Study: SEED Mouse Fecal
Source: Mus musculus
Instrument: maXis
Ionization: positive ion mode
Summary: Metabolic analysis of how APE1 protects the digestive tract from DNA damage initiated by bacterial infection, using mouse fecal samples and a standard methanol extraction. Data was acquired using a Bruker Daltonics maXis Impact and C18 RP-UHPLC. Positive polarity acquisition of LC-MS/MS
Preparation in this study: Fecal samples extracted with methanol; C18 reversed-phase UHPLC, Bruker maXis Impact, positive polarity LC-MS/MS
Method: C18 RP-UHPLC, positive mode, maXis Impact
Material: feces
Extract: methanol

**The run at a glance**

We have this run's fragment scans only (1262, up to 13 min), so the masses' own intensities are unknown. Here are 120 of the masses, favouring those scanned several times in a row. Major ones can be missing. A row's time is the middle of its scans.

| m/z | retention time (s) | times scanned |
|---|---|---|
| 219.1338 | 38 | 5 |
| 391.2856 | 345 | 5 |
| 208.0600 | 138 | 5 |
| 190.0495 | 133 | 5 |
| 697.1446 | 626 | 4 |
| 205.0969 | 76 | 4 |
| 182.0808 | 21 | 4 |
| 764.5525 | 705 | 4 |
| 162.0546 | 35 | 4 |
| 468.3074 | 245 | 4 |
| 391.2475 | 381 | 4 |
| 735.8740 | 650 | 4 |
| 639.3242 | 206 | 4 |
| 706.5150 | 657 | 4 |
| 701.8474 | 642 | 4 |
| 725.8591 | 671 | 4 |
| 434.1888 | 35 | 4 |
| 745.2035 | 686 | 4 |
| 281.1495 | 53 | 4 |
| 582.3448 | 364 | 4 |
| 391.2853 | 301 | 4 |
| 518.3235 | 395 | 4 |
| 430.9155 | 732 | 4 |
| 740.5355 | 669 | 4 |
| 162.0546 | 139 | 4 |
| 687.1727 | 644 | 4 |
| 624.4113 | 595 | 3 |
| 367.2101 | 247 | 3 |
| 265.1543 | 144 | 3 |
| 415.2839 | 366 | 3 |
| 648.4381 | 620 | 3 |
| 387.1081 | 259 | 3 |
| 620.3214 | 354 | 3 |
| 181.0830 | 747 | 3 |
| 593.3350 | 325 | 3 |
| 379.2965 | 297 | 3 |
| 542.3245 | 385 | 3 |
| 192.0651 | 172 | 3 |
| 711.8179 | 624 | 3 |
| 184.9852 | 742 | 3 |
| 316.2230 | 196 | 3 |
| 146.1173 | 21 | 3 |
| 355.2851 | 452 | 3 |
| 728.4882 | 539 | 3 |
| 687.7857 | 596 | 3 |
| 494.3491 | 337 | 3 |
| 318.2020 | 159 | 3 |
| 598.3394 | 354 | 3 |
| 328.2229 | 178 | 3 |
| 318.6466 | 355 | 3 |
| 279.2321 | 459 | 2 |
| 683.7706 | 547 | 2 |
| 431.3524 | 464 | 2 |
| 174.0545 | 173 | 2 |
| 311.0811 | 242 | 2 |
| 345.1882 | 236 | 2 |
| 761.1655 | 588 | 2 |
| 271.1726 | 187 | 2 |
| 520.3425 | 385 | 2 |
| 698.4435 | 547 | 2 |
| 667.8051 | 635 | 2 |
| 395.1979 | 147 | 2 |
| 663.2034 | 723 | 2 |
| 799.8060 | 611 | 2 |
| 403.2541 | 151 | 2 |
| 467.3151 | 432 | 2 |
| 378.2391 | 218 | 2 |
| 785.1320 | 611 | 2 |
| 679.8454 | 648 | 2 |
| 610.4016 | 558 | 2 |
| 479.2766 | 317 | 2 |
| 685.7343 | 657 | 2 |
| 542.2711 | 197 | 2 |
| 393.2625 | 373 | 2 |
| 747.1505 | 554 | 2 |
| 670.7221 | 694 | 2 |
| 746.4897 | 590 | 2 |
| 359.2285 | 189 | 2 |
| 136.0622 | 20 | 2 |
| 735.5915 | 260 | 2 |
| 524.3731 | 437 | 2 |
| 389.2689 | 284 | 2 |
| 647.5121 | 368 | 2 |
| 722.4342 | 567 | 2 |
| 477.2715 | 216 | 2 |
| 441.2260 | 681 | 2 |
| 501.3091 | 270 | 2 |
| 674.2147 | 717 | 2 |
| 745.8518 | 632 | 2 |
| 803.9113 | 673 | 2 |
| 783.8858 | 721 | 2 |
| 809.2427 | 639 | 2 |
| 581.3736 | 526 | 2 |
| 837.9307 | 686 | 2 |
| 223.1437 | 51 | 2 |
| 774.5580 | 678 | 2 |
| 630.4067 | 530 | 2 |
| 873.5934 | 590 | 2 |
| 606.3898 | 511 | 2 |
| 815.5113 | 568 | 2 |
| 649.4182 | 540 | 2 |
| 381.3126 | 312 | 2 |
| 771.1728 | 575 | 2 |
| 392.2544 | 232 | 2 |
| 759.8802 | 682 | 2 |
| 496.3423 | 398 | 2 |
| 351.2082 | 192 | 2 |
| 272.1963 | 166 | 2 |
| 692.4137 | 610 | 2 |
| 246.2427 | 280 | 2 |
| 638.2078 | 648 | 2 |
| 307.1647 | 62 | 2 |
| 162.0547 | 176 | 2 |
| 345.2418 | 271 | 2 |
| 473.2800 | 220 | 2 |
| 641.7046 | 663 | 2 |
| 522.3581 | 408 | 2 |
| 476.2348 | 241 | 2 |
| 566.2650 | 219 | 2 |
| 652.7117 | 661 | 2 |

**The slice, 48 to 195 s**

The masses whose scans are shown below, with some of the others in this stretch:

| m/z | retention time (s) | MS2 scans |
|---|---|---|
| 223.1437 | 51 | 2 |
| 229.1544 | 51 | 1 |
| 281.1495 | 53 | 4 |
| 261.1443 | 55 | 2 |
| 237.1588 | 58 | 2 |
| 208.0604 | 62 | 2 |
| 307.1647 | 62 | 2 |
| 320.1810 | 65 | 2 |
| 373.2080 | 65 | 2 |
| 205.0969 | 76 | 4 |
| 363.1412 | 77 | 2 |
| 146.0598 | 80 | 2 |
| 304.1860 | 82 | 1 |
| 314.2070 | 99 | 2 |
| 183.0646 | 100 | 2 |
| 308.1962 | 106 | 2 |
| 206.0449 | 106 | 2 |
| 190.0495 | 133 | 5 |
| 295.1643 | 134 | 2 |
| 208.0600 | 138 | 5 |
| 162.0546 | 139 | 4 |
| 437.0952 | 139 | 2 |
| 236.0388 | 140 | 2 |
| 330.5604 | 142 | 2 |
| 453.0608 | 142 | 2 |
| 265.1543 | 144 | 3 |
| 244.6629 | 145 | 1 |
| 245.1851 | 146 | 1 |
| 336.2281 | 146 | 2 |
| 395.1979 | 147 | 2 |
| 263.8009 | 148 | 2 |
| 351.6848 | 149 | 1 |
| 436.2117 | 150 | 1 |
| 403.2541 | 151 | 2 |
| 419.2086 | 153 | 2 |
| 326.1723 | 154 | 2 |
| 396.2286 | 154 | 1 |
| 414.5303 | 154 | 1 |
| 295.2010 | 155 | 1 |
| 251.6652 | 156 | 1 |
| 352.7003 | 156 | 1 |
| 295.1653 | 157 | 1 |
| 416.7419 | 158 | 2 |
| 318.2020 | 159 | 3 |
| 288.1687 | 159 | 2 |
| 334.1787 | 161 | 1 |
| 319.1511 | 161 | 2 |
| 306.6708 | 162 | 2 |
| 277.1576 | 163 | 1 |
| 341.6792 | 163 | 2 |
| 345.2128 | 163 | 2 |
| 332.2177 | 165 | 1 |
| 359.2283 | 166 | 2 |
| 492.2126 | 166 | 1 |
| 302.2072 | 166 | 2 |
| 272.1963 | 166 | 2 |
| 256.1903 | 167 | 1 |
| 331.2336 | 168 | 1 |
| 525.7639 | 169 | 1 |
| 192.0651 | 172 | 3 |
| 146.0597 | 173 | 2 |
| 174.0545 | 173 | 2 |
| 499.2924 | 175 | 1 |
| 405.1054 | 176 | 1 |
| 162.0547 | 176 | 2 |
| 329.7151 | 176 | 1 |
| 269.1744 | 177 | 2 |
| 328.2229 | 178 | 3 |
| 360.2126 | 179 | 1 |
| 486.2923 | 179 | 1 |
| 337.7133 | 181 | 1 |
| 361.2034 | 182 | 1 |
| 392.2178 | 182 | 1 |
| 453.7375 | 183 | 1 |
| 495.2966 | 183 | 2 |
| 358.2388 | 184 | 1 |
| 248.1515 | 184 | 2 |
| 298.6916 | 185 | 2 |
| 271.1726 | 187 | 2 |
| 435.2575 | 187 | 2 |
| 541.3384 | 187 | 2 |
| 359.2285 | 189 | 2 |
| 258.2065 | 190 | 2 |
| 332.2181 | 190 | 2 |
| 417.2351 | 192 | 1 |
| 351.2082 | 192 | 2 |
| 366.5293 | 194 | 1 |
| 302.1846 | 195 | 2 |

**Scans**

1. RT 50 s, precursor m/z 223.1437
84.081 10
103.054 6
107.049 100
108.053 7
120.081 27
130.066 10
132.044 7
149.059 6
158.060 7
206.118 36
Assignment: Ion formula C12H19N2O2+; adduct and structure open.
Fragment ions:
  84.081: C5H10N+
  103.054: C8H7+
  107.049: C7H7O+
  120.081: C8H10N+
  130.066: C9H8N+
  149.059: C9H9O2+ (C3H10N2 lost)
  206.118: C12H16NO2+ (NH3 lost)

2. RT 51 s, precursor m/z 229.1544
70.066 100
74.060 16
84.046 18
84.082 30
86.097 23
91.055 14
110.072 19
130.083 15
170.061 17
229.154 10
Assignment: Likely formula C11H20N2O3 ([M+H]+, ion C11H21N2O3+). Likely class: Carboxylic acids and derivatives.
Fragment ions:
  70.066: C4H8N+
  74.060: C3H8NO+
  84.046: C4H6NO+
  84.082: C5H10N+
  86.097: C5H12N+
  91.055: C7H7+
  229.154: precursor
Chance of each structure for C11H20N2O3 [M+H]+:
  Pro-ile, CCC(C)C(NC(=O)C1CCCN1)C(=O)O, p=0.11
  none of these, p=0.89

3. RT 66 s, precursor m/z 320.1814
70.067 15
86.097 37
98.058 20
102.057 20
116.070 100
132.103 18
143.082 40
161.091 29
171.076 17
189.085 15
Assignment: Likely formula C13H25N3O6 ([M+H]+, ion C13H26N3O6+).
Fragment ions:
  70.067: C4H8N+
  86.097: C5H12N+
  116.070: C5H10NO2+
  132.103: C6H14NO2+
  143.082: C6H11N2O2+
  161.091: C6H13N2O3+
  171.076: C7H11N2O3+

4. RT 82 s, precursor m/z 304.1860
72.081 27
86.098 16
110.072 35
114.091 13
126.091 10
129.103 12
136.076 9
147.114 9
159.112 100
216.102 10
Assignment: Likely formula C13H25N3O5 ([M+H]+, ion C13H26N3O5+).
Fragment ions:
  72.081: C4H10N+
  86.098: C5H12N+
  110.072: C5H8N3+
  114.091: C6H12NO+
  126.091: C7H12NO+
  129.103: C6H13N2O+
  136.076: C8H10NO+
  147.114: C6H15N2O2+
  159.112: C7H15N2O2+
Chance of each structure for C13H25N3O5 [M+H]+:
  Ser-Val-Val, CC(C)C(NC(=O)C(NC(=O)C(N)CO)C(C)C)C(=O)O, p=0.38
  none of these, p=0.62

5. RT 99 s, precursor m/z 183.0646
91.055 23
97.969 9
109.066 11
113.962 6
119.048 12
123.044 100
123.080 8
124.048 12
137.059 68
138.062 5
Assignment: Likely formula C9H10O4 ([M+H]+, ion C9H11O4+). Likely class: Phenylpropanoic acids.
Fragment ions:
  91.055: C7H7+ (C2H4O4 lost)
  109.066: C7H9O+ (C2H2O3 lost)
  119.048: C8H7O+ (CH2O2 + H2O lost)
  123.044: C7H7O2+ (C2H4O2 lost)
  137.059: C8H9O2+ (CH2O2 lost)
Chance of each structure for C9H10O4 [M+H]+:
  3,5-Dihydroxyphenylpropionoic acid, O=C(O)CCc1cc(O)cc(O)c1, p=0.29
  O=C(O)CCC1=CC(=O)C(O)C=C1 (in silico), p=0.03
  Hydroxyphenyllactic acid, O=C(O)C(O)Cc1ccc(O)cc1, p=0.03
  none of these, p=0.65

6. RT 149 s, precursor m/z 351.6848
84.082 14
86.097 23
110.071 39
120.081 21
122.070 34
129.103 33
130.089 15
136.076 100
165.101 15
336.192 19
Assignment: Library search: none. No formula scored well. By mass alone: 86.097 C5H12N+, 84.082 C5H10N+. Commonly read as 86.097 (leucine or isoleucine immonium), though other structures fit.

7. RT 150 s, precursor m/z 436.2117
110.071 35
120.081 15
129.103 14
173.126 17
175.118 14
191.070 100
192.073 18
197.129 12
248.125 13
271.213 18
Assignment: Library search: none. No formula scored well.

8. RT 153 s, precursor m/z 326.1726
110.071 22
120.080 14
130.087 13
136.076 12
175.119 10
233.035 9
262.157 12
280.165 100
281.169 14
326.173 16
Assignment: Best ion formula, uncertain: C15H24N3O5+.
Fragment ions:
  110.071: C5H8N3+
  120.080: C8H10N+
  130.087: C6H12NO2+
  136.076: C8H10NO+
  262.157: C14H20N3O2+ (CH2O2 + H2O lost)
  280.165: C14H22N3O3+ (CH2O2 lost)
  326.173: precursor
Chance of each structure for C15H23N3O5 [M+H]+:
  O=C(O)CCCCCCCC(=O)NC(Cc1cnc[nH]1)C(=O)O (in silico), p=0.18
  none of these, p=0.82

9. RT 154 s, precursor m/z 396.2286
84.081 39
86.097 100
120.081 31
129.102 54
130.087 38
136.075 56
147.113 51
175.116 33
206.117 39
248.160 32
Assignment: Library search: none. No formula scored well. By mass alone: 86.097 C5H12N+, 84.081 C5H10N+. Commonly read as 86.097 (leucine or isoleucine immonium), 84.081 (lysine or pipecolate immonium), though other structures fit.

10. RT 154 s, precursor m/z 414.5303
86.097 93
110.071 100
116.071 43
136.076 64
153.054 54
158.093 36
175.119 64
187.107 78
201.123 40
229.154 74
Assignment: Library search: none. No formula scored well. By mass alone: 116.071 C5H10NO2+, 86.097 C5H12N+. Commonly read as 86.097 (leucine or isoleucine immonium), though other structures fit.

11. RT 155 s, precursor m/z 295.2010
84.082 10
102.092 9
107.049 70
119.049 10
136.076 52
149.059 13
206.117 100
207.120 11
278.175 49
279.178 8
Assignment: Ion formula C16H27N2O3+; adduct and structure open.
Fragment ions:
  84.082: C5H10N+
  102.092: C5H12NO+
  107.049: C7H7O+
  119.049: C8H7O+
  136.076: C8H10NO+
  149.059: C9H9O2+
  206.117: C12H16NO2+ (C4H11NO lost)
  278.175: C16H24NO3+ (NH3 lost)

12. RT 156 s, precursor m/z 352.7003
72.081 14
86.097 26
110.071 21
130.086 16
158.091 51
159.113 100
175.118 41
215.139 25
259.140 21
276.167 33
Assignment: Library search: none. No formula scored well. By mass alone: 86.097 C5H12N+, 72.081 C4H10N+. Commonly read as 86.097 (leucine or isoleucine immonium), though other structures fit.

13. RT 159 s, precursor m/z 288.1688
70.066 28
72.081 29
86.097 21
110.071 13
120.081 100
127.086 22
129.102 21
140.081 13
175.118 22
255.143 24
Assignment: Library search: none. No formula scored well. By mass alone: 120.081 C8H10N+, 86.097 C5H12N+, 72.081 C4H10N+, 70.066 C4H8N+. Commonly read as 120.081 (phenylalanine immonium), 86.097 (leucine or isoleucine immonium), 70.066 (proline immonium), though other structures fit.

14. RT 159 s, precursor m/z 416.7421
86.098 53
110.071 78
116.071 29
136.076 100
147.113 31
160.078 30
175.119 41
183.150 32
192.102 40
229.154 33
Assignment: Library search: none. No formula scored well. By mass alone: 116.071 C5H10NO2+, 86.098 C5H12N+. Commonly read as 86.098 (leucine or isoleucine immonium), though other structures fit.

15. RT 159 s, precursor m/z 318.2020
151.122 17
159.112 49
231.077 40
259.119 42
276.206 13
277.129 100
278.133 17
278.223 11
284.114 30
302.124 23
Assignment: Ion formula C14H28N3O5+; adduct and structure open. This scan alone may not settle the call. Much of the strong signal is not assigned to this ion.

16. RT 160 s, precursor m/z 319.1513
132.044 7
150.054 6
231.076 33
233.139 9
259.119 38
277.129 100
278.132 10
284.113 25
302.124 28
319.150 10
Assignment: Best ion formula, uncertain: C14H19N6O3+. This scan alone may not settle the call.
Fragment ions:
  132.044: C8H6NO+
  150.054: C8H8NO2+
  231.076: C12H11N2O3+ (C2H8N4 lost)
  233.139: C12H17N4O+ (C2H2N2O2 lost)
  259.119: C13H15N4O2+ (CH4N2O lost)
  277.129: C13H17N4O3+ (CH2N2 lost)
  284.113: C14H14N5O2+ (H2O + NH3 lost)
  302.124: C14H16N5O3+ (NH3 lost)
  319.150: precursor

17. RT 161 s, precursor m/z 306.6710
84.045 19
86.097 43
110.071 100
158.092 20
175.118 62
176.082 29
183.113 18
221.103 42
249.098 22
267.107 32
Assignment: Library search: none. No formula scored well. By mass alone: 86.097 C5H12N+, 84.045 C4H6NO+. Commonly read as 86.097 (leucine or isoleucine immonium), 84.045 (glutamate or glutamine fragment), though other structures fit.

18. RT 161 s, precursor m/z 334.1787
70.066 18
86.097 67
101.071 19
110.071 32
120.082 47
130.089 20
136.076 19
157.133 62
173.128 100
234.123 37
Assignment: Likely formula C14H27N3O4S ([M+H]+, ion C14H28N3O4S+).
Fragment ions:
  70.066: C4H8N+
  86.097: C5H12N+
  101.071: C4H9N2O+
  110.071: C5H8N3+
  120.082: C8H10N+
  136.076: C8H10NO+
  157.133: C8H17N2O+
  173.128: C8H17N2O2+
  234.123: C12H16N3O2+

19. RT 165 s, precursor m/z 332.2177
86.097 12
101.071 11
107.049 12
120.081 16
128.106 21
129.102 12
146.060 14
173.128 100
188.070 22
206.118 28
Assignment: Likely formula C15H29N3O5 ([M+H]+, ion C15H30N3O5+).
Fragment ions:
  86.097: C5H12N+
  101.071: C4H9N2O+
  107.049: C7H7O+
  120.081: C8H10N+
  128.106: C7H14NO+
  129.102: C6H13N2O+
  146.060: C9H8NO+
  173.128: C8H17N2O2+
  206.118: C12H16NO2+
Chance of each structure for C15H29N3O5 [M+H]+:
  Thr-Val-Leu, CC(C)CC(NC(=O)C(NC(=O)C(N)C(C)O)C(C)C)C(=O)O, p=0.12
  Thr-Val-Ile, CCC(C)C(NC(=O)C(NC(=O)C(N)C(C)O)C(C)C)C(=O)O, p=0.07
  none of these, p=0.81

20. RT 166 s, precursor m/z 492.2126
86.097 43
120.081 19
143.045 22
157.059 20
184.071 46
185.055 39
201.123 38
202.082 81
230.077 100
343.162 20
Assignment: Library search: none. No formula scored well. By mass alone: 86.097 C5H12N+.

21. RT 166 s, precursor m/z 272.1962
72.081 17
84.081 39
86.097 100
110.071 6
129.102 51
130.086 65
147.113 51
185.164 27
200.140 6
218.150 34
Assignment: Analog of isoleucyl-lysine (CCC(C)C(N)C(=O)NC(CCCCN)C(=O)O); mass difference +12.0000, +C. (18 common, 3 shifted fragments) That gives C13H25N3O3 ([M+H]+). The scaffold is a hypothesis.
Fragment ions:
  72.081: C4H10N+
  84.081: C5H10N+
  86.097: C5H12N+
  129.102: C6H13N2O+
  130.086: C6H12NO2+
  147.113: C6H15N2O2+

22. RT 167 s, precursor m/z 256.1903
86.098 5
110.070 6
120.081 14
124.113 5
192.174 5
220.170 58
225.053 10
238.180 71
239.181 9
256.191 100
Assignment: Likely formula C14H25NO3 ([M+H]+, ion C14H26NO3+).
Fragment ions:
  86.098: C5H12N+
  120.081: C8H10N+
  124.113: C8H14N+
  192.174: C13H22N+ (CH2O2 + H2O lost)
  220.170: C14H22NO+ (2 H2O lost)
  238.180: C14H24NO2+ (H2O lost)
  256.191: precursor

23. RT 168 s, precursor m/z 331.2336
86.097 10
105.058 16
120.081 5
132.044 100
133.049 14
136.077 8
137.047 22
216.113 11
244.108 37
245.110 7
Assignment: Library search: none. No formula scored well. By mass alone: 86.097 C5H12N+.

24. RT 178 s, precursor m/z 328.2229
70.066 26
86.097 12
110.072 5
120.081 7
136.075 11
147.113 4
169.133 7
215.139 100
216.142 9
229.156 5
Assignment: Likely formula C16H29N3O4 ([M+H]+, ion C16H30N3O4+).
Fragment ions:
  70.066: C4H8N+
  86.097: C5H12N+
  110.072: C5H8N3+
  120.081: C8H10N+
  136.075: C8H10NO+
  147.113: C6H15N2O2+
  169.133: C9H17N2O+
  215.139: C10H19N2O3+
  229.156: C11H21N2O3+ (C5H9NO lost)
Chance of each structure for C16H29N3O4 [M+H]+:
  Leu-Pro-Val, CC(C)CC(N)C(=O)N1CCCC1C(=O)NC(C(=O)O)C(C)C, p=0.27
  Ile-Pro-Val, CCC(C)C(N)C(=O)N1CCCC1C(=O)NC(C(=O)O)C(C)C, p=0.23
  none of these, p=0.50

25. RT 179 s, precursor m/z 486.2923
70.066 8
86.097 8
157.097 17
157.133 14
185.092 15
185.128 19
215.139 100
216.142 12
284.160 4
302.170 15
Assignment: Likely formula C22H39N5O7 ([M+H]+, ion C22H40N5O7+). Likely class: Polypeptides.
Fragment ions:
  70.066: C4H8N+
  86.097: C5H12N+
  157.097: C7H13N2O2+
  157.133: C8H17N2O+
  185.092: C8H13N2O3+
  185.128: C9H17N2O2+
  215.139: C10H19N2O3+
  284.160: C13H22N3O4+
  302.170: C13H24N3O5+
Chance of each structure for C22H39N5O7 [M+H]+:
  CC(C)CC(N)C(=O)NC(C)C(=O)NC(CO)C(=O)N1CCCC1C(=O)NC(C(=O)O)C(C)C (in silico), p=0.09
  CC(C)CC(NC(=O)C(C)N)C(=O)NC(CO)C(=O)N1CCCC1C(=O)NC(C(=O)O)C(C)C (in silico), p=0.03
  none of these, p=0.88

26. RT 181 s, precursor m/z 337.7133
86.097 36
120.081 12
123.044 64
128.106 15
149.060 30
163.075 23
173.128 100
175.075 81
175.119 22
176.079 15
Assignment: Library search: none. No formula scored well. By mass alone: 120.081 C8H10N+, 86.097 C5H12N+. Commonly read as 86.097 (leucine or isoleucine immonium), though other structures fit.

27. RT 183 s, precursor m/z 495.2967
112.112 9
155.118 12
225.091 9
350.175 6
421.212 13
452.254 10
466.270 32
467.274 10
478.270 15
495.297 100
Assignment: Likely formula C28H38N4O4 ([M+H]+, ion C28H39N4O4+). Likely class: Macrolactams.
Fragment ions:
  112.112: C7H14N+
  155.118: C8H15N2O+
  225.091: C15H13O2+
  350.175: C22H24NO3+
  421.212: C25H29N2O4+ (C3H10N2 lost)
  452.254: C26H34N3O4+ (C2H5N lost)
  466.270: C27H36N3O4+ (CH3N lost)
  478.270: C28H36N3O4+ (NH3 lost)
  495.297: precursor
Chance of each structure for C28H38N4O4 [M+H]+:
  O=C1CC2NCCCNCCCCN(CCCN1)C(=O)CCc1ccc(O)c(c1)Oc1ccc2cc1 (in silico), p=0.17
  none of these, p=0.83

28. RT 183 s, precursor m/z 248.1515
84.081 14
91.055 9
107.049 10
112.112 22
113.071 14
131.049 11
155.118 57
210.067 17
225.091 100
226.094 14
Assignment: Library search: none. No formula scored well. By mass alone: 112.112 C7H14N+, 84.081 C5H10N+.

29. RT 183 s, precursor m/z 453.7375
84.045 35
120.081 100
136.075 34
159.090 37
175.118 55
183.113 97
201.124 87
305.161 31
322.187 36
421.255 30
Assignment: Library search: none. No formula scored well. By mass alone: 84.045 C4H6NO+. Commonly read as 84.045 (glutamate or glutamine fragment), though other structures fit.

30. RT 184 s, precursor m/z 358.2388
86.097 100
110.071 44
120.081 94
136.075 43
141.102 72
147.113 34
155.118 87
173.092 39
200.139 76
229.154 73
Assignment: Best ion formula, uncertain: C22H32NO3+. This spectrum alone may not be enough to confirm it. Much of the strong signal is not assigned to this ion.

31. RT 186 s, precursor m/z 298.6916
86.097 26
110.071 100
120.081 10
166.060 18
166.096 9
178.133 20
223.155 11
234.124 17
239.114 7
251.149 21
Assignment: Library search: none. No formula scored well. By mass alone: 86.097 C5H12N+. Commonly read as 86.097 (leucine or isoleucine immonium), though other structures fit.

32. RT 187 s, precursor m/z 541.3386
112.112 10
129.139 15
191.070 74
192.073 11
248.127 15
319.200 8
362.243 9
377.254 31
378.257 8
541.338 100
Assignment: Likely formula C30H44N4O5 ([M+H]+, ion C30H45N4O5+).
Fragment ions:
  112.112: C7H14N+
  129.139: C7H17N2+
  191.070: C11H11O3+
  248.127: C14H18NO3+
  362.243: C20H32N3O3+
  377.254: C20H33N4O3+
  541.338: precursor

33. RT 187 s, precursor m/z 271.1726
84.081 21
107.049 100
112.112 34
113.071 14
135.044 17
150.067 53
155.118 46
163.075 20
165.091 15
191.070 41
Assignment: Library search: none. No formula scored well. By mass alone: 112.112 C7H14N+, 84.081 C5H10N+. Commonly read as 84.081 (lysine or pipecolate immonium), though other structures fit.

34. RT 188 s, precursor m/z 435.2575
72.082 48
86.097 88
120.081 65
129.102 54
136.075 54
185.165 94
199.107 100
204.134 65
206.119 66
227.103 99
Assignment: Best ion formula, uncertain: C22H35N4O5+. This spectrum alone may not be enough to confirm it.
Fragment ions:
  72.082: C4H10N+
  86.097: C5H12N+
  120.081: C8H10N+
  129.102: C6H13N2O+
  136.075: C8H10NO+
  185.165: C10H21N2O+
  199.107: C9H15N2O3+
  204.134: C8H18N3O3+
  206.119: C12H16NO2+
  227.103: C10H15N2O4+

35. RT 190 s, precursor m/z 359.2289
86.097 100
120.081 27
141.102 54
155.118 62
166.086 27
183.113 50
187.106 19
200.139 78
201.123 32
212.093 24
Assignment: [M+H]+ of C16H30N4O5; a weak lead is Asn-Ile-Leu, CCC(C)C(NC(=O)C(N)CC(N)=O)C(=O)NC(CC(C)C)C(=O)O or something close to it. Likely class: Polypeptides.
Fragment ions:
  86.097: C5H12N+
  120.081: C8H10N+
  141.102: C7H13N2O+
  155.118: C8H15N2O+
  166.086: C9H12NO2+
  183.113: C9H15N2O2+
  187.106: C8H15N2O3+
  200.139: C9H18N3O2+
  201.123: C9H17N2O3+
  212.093: C10H14NO4+

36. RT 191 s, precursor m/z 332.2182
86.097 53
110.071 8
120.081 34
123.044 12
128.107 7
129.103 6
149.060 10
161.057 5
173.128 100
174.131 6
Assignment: Likely formula C15H29N3O5 ([M+H]+, ion C15H30N3O5+). This scan alone may not settle the call.
Fragment ions:
  86.097: C5H12N+
  110.071: C5H8N3+
  120.081: C8H10N+
  123.044: C7H7O2+
  128.107: C7H14NO+
  129.103: C6H13N2O+
  149.060: C9H9O2+
  161.057: C5H9N2O4+
  173.128: C8H17N2O2+

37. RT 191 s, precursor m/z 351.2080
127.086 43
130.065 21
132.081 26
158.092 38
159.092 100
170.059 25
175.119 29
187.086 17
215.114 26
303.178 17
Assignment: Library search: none. No formula scored well.

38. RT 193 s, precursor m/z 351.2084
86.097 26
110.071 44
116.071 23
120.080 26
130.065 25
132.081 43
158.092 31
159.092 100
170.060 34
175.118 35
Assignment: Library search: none. No formula scored well. By mass alone: 116.071 C5H10NO2+, 86.097 C5H12N+. Commonly read as 86.097 (leucine or isoleucine immonium), though other structures fit.

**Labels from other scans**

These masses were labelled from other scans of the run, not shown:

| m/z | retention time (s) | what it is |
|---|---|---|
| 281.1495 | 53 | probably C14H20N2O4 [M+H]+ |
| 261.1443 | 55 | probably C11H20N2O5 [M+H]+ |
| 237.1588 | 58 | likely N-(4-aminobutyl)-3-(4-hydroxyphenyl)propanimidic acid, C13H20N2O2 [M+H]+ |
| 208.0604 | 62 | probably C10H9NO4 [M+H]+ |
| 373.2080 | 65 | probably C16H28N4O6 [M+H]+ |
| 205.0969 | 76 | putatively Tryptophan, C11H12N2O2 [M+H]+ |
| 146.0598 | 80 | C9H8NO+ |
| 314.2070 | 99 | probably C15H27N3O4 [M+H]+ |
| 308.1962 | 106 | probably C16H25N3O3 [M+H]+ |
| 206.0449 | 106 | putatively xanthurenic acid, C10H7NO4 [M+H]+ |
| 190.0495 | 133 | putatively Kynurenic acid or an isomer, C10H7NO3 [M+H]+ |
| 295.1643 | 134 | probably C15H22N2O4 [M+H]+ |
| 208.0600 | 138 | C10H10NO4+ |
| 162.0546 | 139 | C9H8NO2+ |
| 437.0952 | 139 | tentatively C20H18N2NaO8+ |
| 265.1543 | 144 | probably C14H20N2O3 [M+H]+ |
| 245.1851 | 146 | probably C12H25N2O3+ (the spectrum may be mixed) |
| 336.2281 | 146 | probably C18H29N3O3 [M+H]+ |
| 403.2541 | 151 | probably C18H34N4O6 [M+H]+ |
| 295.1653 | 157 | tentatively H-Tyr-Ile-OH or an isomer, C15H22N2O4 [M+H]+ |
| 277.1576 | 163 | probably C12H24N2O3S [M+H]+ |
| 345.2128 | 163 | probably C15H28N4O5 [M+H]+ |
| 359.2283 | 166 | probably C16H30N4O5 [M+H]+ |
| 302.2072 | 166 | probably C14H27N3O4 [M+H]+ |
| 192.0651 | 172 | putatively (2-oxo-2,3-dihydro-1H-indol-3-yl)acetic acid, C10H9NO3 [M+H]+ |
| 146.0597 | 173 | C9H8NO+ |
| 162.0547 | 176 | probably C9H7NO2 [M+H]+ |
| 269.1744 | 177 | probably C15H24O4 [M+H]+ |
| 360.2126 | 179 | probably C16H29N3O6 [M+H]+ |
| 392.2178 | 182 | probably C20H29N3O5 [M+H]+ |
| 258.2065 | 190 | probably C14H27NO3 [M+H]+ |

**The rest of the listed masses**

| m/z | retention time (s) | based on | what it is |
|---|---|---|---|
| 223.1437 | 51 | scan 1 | C12H19N2O2+ |
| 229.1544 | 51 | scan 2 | probably C11H20N2O3 [M+H]+ |
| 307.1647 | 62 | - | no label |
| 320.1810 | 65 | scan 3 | probably C13H25N3O6 [M+H]+ |
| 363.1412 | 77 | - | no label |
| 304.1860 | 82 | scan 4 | probably C13H25N3O5 [M+H]+ |
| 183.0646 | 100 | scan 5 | probably C9H10O4 [M+H]+ |
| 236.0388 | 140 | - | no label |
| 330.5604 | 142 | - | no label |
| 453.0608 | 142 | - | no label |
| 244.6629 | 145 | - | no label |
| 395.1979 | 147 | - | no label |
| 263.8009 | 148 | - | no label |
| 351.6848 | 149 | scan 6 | no label |
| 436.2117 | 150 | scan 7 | no label |
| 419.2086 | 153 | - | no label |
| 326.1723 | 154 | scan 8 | tentatively C15H24N3O5+ |
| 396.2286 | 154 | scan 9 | no label |
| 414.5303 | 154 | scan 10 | no label |
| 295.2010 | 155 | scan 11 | C16H27N2O3+ |
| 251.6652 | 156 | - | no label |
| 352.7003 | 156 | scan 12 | no label |
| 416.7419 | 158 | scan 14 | no label |
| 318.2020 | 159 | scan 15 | probably C14H28N3O5+ (the spectrum may be mixed) |
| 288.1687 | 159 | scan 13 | no label |
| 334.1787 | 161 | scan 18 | probably C14H27N3O4S [M+H]+ |
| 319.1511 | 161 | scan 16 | tentatively C14H19N6O3+ |
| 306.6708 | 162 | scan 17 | no label |
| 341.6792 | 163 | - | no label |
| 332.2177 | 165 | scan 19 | probably C15H29N3O5 [M+H]+ |
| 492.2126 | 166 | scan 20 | no label |
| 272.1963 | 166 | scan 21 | probably C13H25N3O3 [M+H]+ |
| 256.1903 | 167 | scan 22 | probably C14H25NO3 [M+H]+ |
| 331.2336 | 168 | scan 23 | no label |
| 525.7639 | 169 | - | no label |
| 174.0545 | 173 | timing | probably [M+H-H2O]+ of the molecule that gives 192.0651 (putatively (2-oxo-2,3-dihydro-1H-indol-3-yl)acetic acid) |
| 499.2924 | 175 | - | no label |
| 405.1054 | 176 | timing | probably [2M+Na]+ of the molecule that gives 192.0651 (putatively (2-oxo-2,3-dihydro-1H-indol-3-yl)acetic acid) |
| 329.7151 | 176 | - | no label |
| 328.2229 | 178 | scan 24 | probably C16H29N3O4 [M+H]+ |
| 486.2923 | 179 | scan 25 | probably C22H39N5O7 [M+H]+ |
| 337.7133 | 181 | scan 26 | no label |
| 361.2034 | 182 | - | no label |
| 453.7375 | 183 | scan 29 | no label |
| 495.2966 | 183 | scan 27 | probably C28H38N4O4 [M+H]+ |
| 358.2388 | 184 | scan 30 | tentatively C22H32NO3+ (the spectrum may be mixed) |
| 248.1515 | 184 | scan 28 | no label |
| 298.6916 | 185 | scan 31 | no label |
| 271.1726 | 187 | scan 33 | no label |
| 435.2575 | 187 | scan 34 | tentatively C22H35N4O5+ |
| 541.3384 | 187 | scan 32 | probably C30H44N4O5 [M+H]+ |
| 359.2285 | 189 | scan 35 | tentatively Asn-Ile-Leu or an isomer, C16H30N4O5 [M+H]+ |
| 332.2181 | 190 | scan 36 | probably C15H29N3O5 [M+H]+ |
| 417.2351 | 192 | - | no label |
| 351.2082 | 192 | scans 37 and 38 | no label |
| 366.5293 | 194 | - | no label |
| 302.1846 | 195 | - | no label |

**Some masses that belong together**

- At 172 s, 3 masses probably come from one molecule, putatively (2-oxo-2,3-dihydro-1H-indol-3-yl)acetic acid (C10H9NO3): 192.0651 [M+H]+, 174.0545 [M+H-H2O]+ and 405.1054 [2M+Na]+.